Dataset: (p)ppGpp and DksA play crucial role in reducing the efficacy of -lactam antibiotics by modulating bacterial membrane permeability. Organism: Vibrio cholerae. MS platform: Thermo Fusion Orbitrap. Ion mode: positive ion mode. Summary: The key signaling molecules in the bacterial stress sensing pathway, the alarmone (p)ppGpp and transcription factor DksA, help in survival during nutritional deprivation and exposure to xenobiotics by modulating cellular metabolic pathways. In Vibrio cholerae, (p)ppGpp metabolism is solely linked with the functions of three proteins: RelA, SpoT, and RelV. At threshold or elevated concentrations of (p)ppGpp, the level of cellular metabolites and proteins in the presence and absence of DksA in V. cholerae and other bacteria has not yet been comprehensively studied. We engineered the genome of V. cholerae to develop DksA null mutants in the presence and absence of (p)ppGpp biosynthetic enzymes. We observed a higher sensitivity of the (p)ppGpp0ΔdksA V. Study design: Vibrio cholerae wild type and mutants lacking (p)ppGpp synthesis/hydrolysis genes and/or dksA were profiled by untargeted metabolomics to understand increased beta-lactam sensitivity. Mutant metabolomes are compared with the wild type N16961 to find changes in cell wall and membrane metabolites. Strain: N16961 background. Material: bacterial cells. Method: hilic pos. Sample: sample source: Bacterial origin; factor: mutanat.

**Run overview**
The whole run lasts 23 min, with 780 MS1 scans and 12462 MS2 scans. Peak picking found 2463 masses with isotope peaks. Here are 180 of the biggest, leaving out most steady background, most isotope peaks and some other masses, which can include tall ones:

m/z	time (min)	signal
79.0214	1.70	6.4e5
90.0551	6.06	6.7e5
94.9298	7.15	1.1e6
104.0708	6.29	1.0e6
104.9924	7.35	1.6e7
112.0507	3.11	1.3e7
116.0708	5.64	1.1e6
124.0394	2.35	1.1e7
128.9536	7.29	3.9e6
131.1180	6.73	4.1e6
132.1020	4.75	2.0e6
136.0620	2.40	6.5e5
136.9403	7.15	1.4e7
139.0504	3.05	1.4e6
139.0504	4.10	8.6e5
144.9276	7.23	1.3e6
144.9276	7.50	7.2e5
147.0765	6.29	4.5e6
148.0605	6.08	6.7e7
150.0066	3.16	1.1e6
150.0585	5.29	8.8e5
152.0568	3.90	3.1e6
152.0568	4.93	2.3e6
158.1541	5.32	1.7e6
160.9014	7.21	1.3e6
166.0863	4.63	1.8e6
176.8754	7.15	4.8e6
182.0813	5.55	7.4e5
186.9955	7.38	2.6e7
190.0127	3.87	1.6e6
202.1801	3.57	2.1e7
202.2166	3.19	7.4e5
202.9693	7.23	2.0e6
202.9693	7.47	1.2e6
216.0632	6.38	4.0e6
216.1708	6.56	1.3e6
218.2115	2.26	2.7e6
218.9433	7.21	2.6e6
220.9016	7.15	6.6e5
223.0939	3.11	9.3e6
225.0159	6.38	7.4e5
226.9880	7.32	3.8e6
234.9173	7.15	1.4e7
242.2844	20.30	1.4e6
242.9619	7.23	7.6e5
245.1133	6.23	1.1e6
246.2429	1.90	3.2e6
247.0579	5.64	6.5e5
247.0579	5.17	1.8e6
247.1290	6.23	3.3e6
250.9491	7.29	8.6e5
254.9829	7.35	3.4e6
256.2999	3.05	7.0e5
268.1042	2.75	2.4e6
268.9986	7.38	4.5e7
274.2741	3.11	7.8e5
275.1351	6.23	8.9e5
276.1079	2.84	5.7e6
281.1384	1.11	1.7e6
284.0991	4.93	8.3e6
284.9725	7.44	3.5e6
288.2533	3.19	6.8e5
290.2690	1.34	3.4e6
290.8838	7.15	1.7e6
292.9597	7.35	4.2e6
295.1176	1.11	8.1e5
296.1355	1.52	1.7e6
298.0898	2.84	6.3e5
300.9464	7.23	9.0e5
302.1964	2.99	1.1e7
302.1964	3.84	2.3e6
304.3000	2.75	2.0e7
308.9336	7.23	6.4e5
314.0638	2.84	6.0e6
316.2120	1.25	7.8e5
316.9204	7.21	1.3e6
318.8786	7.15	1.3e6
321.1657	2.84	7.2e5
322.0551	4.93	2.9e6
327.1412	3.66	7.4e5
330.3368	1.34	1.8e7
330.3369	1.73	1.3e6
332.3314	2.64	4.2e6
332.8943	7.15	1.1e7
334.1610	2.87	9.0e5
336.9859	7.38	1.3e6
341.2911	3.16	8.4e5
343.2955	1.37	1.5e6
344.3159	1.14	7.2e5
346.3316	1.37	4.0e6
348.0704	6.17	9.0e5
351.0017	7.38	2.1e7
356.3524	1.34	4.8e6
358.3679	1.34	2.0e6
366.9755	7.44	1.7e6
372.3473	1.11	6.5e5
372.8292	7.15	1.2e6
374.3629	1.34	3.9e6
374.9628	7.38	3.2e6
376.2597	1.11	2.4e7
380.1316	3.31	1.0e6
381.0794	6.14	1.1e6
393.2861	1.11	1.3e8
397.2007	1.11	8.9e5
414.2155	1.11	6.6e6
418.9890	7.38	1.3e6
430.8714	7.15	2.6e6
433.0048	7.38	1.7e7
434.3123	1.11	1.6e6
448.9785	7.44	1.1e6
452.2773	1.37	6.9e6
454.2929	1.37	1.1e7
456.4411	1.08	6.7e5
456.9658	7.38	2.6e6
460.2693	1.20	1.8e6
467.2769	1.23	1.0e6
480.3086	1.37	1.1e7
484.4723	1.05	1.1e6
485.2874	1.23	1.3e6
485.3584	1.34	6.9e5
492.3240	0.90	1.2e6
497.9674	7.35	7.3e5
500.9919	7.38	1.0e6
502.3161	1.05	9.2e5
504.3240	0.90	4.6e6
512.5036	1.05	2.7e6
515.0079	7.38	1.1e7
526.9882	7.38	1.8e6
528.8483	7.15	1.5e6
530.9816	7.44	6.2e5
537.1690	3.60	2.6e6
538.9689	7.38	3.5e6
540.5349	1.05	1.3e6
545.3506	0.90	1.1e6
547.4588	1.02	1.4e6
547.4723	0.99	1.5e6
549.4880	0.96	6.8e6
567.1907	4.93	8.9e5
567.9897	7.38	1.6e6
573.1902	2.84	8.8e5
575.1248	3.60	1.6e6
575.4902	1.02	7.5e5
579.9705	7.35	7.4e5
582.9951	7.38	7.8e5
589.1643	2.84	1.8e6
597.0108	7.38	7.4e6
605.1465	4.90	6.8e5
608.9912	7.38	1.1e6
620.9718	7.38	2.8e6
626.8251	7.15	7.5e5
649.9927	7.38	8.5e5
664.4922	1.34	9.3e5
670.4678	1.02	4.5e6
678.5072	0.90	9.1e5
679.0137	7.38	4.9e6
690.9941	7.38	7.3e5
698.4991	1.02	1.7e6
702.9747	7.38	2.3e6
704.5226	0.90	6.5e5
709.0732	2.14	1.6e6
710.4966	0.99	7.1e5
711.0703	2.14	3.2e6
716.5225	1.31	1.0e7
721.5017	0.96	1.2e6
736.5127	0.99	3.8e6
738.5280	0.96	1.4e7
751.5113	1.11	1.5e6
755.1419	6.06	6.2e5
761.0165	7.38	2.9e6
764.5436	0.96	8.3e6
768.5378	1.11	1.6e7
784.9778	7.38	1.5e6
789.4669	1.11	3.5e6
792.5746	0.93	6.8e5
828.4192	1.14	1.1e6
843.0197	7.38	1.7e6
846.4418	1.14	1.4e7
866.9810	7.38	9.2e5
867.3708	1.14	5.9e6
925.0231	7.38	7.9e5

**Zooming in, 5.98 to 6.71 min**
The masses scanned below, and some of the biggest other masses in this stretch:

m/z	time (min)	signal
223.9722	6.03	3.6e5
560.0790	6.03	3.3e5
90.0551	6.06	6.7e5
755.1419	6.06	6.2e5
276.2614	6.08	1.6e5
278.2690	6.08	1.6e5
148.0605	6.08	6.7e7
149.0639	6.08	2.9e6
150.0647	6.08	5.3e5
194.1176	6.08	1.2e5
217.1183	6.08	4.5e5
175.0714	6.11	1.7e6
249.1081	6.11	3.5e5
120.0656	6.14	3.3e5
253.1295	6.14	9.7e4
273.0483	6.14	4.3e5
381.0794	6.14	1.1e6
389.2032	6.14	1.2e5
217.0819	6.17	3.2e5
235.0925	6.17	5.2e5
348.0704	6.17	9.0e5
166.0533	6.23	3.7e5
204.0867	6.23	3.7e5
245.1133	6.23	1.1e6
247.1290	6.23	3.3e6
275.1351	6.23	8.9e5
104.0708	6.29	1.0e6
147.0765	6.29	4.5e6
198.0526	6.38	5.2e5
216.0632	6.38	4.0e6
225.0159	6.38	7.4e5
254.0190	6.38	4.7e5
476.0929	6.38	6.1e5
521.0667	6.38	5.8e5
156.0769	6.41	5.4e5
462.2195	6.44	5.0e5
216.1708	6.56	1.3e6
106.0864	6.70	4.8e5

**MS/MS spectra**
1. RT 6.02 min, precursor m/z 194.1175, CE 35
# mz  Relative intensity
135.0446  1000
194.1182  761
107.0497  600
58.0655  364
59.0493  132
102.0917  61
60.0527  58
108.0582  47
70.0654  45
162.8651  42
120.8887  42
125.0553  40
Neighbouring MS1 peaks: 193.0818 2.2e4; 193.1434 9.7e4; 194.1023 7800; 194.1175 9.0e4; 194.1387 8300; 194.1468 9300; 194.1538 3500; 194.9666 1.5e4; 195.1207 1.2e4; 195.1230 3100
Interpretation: Likely formula C11H16NO2 ([M]+, ion C11H16NO2+).
Peak formulas, by exact mass:
58.0655 C3H8N+
59.0493 C3H7O+
70.0654 C4H8N+
102.0917 C5H12NO+ (loss of C6H4O)
107.0497 C7H7O+ (loss of C4H9NO)
135.0446 C8H7O2+ (loss of C3H9N)
194.1182 precursor
Ranked candidates for C11H16NO2 [M]+:
(4-carboxyphenyl)methyl-trimethylazanium, C[N+](C)(C)Cc1ccc(C(=O)O)cc1 0.55
(3-carboxyphenyl)methyl-trimethylazanium, C[N+](C)(C)Cc1cccc(C(=O)O)c1 0.06
none of these 0.39

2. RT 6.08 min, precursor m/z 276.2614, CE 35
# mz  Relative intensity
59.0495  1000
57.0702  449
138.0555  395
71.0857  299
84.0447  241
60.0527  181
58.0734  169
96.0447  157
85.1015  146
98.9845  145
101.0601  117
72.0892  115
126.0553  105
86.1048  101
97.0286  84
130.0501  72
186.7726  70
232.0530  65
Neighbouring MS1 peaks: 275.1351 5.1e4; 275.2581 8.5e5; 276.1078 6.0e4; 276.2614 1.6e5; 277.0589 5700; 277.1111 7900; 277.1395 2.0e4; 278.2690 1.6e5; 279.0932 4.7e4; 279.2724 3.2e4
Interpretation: Likely formula C16H34O3 ([M+H]+, ion C16H35O3+). What was isolated is the M+1 isotope of that ion.

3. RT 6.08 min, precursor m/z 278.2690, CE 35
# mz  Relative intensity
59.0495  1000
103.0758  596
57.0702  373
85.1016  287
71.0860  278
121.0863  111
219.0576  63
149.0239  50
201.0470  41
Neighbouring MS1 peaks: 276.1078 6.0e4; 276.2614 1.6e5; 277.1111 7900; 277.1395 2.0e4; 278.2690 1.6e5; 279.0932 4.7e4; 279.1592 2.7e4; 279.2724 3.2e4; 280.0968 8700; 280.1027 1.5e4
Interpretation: Tentatively 1-[2-(2-methoxyethoxy)ethoxy]decane, CCCCCCCCCCOCCOCCOC or a related isomer (C15H32O3, [M+NH4]+). Likely class: Organooxygen compounds.
Peak formulas, by exact mass:
57.0702 C4H9+
59.0495 C3H7O+
71.0860 C5H11+
85.1016 C6H13+
103.0758 C5H11O2+
121.0863 C5H13O3+

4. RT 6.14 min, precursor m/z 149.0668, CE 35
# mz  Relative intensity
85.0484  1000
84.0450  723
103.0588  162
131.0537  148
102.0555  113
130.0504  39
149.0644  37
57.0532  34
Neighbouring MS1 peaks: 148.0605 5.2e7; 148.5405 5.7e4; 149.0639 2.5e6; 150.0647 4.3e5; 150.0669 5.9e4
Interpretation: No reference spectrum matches. No formula scored well.

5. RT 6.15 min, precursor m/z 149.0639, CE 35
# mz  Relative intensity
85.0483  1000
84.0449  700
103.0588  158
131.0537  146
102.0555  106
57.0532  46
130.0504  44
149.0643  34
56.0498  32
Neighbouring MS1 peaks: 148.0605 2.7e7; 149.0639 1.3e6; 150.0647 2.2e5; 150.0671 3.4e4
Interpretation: Composition C5H10NO4+; not identified further. What was isolated is the M+1 isotope of that ion.

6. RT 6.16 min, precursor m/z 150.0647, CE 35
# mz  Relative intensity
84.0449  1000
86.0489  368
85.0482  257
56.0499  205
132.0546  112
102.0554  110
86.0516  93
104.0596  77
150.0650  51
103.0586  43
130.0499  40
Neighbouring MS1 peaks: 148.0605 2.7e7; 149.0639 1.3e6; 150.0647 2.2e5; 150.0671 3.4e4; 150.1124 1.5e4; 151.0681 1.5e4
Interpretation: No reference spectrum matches. No formula scored well. Neutral losses: H2O to 132.0546, CH2O2 + H2O to 86.0489.

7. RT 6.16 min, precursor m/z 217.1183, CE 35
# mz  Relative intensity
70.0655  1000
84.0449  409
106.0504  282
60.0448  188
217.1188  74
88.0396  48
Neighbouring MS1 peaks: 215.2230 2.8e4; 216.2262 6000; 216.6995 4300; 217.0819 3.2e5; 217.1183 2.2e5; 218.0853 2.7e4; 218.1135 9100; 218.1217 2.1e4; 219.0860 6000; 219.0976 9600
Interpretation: Tentatively prolylthreonine, CC(O)C(NC(=O)C1CCCN1)C(=O)O or a related isomer (C9H16N2O4, [M+H]+). Likely class: Carboxylic acids and derivatives. The spectrum may be mixed.
Peak formulas, by exact mass:
60.0448 C2H6NO+
70.0655 C4H8N+
84.0449 C4H6NO+
88.0396 C3H6NO2+
106.0504 C3H8NO3+
217.1188 precursor

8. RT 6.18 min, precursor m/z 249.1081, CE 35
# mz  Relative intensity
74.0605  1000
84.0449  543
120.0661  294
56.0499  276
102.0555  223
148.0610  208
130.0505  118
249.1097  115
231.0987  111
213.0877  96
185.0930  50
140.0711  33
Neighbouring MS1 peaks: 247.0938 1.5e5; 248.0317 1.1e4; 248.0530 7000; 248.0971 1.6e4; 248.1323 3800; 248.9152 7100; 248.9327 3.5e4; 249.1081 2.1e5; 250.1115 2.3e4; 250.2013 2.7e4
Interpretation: Tentatively Thr-Glu, CC(O)C(N)C(=O)NC(CCC(=O)O)C(=O)O or a related isomer (C9H16N2O6, [M+H]+). Likely class: Carboxylic acids and derivatives.
Peak formulas, by exact mass:
56.0499 C3H6N+
74.0605 C3H8NO+
84.0449 C4H6NO+
102.0555 C4H8NO2+
120.0661 C4H10NO3+
130.0505 C5H8NO3+
148.0610 C5H10NO4+
185.0930 C8H13N2O3+ (loss of CH2O2 + H2O)
213.0877 C9H13N2O4+ (loss of 2 H2O)
231.0987 C9H15N2O5+ (loss of H2O)
249.1097 precursor

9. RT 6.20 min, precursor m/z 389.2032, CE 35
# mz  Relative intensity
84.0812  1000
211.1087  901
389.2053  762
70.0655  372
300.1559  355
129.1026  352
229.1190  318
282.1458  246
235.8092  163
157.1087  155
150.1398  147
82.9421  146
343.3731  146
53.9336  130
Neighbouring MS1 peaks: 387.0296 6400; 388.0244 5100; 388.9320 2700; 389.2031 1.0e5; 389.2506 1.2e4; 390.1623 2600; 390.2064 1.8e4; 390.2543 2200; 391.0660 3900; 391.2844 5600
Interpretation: Ion formula probably C16H29N4O7+.
Peak formulas, by exact mass:
70.0655 C4H8N+
84.0812 C5H10N+
129.1026 C6H13N2O+
157.1087 C6H13N4O+
211.1087 C10H15N2O3+
229.1190 C10H17N2O4+
282.1458 C13H20N3O4+
300.1559 C13H22N3O5+ (loss of C3H7NO2)
389.2053 precursor
Ranked candidates for C16H28N4O7 [M+H]+:
CC(NC(=O)C(C)NC(=O)C(N)CCCCNC(=O)CCC(=O)O)C(=O)O (in silico) 0.10
CC(N)C(=O)NC(CCCCNC(=O)CCC(=O)O)C(=O)NC(C)C(=O)O (in silico) 0.04
none of these 0.86

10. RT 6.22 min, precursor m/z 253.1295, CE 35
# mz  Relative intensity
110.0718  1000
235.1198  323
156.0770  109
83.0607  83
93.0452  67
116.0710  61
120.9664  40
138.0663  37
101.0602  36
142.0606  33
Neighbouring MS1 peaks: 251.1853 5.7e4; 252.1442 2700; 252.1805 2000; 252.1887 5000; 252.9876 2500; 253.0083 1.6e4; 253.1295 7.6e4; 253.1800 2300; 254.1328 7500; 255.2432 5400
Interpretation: Tentatively Histidylproline, NC(Cc1c[nH]cn1)C(=O)N1CCCC1C(=O)O or a related isomer (C11H16N4O3, [M+H]+). Likely class: Carboxylic acids and derivatives.
Peak formulas, by exact mass:
83.0607 C4H7N2+
93.0452 C5H5N2+
110.0718 C5H8N3+
116.0710 C5H10NO2+
156.0770 C6H10N3O2+ (loss of C5H7NO)
235.1198 C11H15N4O2+ (loss of H2O)

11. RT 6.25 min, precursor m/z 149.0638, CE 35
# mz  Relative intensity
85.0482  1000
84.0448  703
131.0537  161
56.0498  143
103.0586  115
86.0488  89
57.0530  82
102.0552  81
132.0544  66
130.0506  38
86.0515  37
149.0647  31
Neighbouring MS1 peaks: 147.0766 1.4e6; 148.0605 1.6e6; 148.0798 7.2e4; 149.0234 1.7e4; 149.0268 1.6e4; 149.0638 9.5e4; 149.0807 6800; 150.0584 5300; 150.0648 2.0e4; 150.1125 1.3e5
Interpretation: Composition C5H10NO4+; not identified further. What was isolated is the M+1 isotope of that ion.

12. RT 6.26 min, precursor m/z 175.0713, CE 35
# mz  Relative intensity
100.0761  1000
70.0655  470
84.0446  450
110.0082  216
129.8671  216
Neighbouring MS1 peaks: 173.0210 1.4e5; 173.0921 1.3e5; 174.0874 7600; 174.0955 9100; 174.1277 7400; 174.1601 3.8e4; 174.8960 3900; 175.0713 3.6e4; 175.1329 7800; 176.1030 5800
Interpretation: Likely formula C6H10N2O4 ([M+H]+, ion C6H11N2O4+).
Peak formulas, by exact mass:
70.0655 C4H8N+
84.0446 C4H6NO+ (loss of C2H5NO3)
100.0761 C5H10NO+ (loss of CHNO3)
Ranked candidates for C6H10N2O4 [M+H]+:
5-ethyl-5-nitro-1,3-oxazinan-2-one, CCC1([N+](=O)[O-])CNC(=O)OC1 0.27
CC1CC2([N+](=O)[O-])CCON2O1 0.04
none of these 0.69

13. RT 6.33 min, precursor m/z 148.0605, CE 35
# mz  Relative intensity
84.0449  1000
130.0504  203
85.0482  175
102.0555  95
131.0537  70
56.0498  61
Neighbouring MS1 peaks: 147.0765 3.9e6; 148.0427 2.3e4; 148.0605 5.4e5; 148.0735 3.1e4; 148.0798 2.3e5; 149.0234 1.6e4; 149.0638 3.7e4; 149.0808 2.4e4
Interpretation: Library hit: glutamic acid; C5H9NO4; [M+H]+; NC(CCC(=O)O)C(=O)O. Belongs to Organic acids and derivatives > Carboxylic acids and derivatives.
Peak formulas, by exact mass:
56.0498 C3H6N+ (loss of C2H4O4)
84.0449 C4H6NO+ (loss of CH2O2 + H2O)
102.0555 C4H8NO2+ (loss of CH2O2)
130.0504 C5H8NO3+ (loss of H2O)

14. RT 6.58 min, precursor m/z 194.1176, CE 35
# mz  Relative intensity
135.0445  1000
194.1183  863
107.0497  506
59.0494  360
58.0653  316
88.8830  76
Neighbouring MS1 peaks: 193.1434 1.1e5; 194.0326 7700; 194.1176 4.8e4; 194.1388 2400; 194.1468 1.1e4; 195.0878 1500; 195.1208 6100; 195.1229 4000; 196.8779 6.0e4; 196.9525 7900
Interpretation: Composition C11H16NO2+; not identified further.
Peak formulas, by exact mass:
58.0653 C3H8N+
59.0494 C3H7O+
107.0497 C7H7O+ (loss of C4H9NO)
135.0445 C8H7O2+ (loss of C3H9N)
194.1183 precursor
Ranked candidates for C11H16NO2 [M]+:
(4-carboxyphenyl)methyl-trimethylazanium, C[N+](C)(C)Cc1ccc(C(=O)O)cc1 0.33
none of these 0.67

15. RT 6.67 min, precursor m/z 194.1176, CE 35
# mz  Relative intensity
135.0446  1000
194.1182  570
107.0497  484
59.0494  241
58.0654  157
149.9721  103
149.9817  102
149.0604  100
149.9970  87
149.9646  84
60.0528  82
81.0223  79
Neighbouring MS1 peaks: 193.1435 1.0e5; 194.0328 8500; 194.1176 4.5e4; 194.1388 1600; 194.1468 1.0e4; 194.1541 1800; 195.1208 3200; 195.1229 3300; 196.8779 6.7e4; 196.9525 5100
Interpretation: Composition C11H16NO2+; not identified further.
Peak formulas, by exact mass:
58.0654 C3H8N+
59.0494 C3H7O+
107.0497 C7H7O+ (loss of C4H9NO)
135.0446 C8H7O2+ (loss of C3H9N)
149.0604 C9H9O2+ (loss of C2H7N)
194.1182 precursor
Ranked candidates for C11H16NO2 [M]+:
(4-carboxyphenyl)methyl-trimethylazanium, C[N+](C)(C)Cc1ccc(C(=O)O)cc1 0.33
none of these 0.67

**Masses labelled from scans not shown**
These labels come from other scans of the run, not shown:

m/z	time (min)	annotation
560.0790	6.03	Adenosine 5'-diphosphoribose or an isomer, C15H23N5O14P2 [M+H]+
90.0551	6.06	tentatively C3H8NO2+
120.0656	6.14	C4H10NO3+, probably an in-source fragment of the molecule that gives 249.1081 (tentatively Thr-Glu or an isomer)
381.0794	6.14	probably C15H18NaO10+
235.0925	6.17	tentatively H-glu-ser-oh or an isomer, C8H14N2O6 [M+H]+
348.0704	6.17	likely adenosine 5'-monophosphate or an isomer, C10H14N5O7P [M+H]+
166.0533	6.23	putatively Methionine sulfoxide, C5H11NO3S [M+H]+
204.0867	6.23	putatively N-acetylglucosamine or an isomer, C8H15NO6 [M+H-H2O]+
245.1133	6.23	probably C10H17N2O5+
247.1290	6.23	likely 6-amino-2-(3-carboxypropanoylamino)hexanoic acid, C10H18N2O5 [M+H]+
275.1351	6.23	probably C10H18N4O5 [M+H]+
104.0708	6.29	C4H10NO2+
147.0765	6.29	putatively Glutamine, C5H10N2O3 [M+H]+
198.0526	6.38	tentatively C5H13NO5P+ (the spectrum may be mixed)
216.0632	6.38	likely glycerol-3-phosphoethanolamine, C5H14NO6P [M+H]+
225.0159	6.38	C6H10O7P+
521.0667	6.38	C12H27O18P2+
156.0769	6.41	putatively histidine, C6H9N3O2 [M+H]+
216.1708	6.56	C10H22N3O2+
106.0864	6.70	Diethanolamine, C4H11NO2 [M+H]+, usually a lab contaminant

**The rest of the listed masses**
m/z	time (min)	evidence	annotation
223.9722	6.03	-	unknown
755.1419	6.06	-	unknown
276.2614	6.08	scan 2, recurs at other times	perhaps an isotope peak of C16H35O3+ (perhaps background, or a peak's tail)
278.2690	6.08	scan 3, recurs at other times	tentatively 1-[2-(2-methoxyethoxy)ethoxy]decane or an isomer, C15H32O3 [M+NH4]+, usually a lab contaminant (perhaps background, or a peak's tail)
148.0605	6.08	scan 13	putatively glutamic acid, C5H9NO4 [M+H]+
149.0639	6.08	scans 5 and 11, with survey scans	probably an isotope peak of 148.0605
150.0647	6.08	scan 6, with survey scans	probably an isotope peak of 148.0605
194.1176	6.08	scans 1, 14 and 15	probably C11H16NO2 [M]+
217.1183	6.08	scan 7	tentatively prolylthreonine or an isomer, C9H16N2O4 [M+H]+ (the spectrum may be mixed)
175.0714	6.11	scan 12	probably C6H10N2O4 [M+H]+
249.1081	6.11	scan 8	tentatively Thr-Glu or an isomer, C9H16N2O6 [M+H]+
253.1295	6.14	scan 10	tentatively Histidylproline or an isomer, C11H16N4O3 [M+H]+
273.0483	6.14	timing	probably [M+K]+ of the molecule that gives 235.0925 (tentatively H-glu-ser-oh or an isomer)
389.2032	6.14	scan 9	tentatively C16H29N4O7+
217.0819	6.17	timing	probably [M+H-H2O]+ of the molecule that gives 235.0925 (tentatively H-glu-ser-oh or an isomer)
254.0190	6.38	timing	probably [M+K]+ of the molecule that gives 216.0632 (likely glycerol-3-phosphoethanolamine)
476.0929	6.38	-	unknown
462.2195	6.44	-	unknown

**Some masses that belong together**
- At 6.11 min, 2 masses probably come from one molecule, tentatively Thr-Glu or an isomer (C9H16N2O6): 249.1081 [M+H]+ and 120.0656 fragment.
- At 6.17 min, 3 masses probably come from one molecule, tentatively H-glu-ser-oh or an isomer (C8H14N2O6): 235.0925 [M+H]+, 273.0483 [M+K]+ and 217.0819 [M+H-H2O]+.
- At 6.38 min, 2 masses probably come from one molecule, likely glycerol-3-phosphoethanolamine (C5H14NO6P): 216.0632 [M+H]+ and 254.0190 [M+K]+.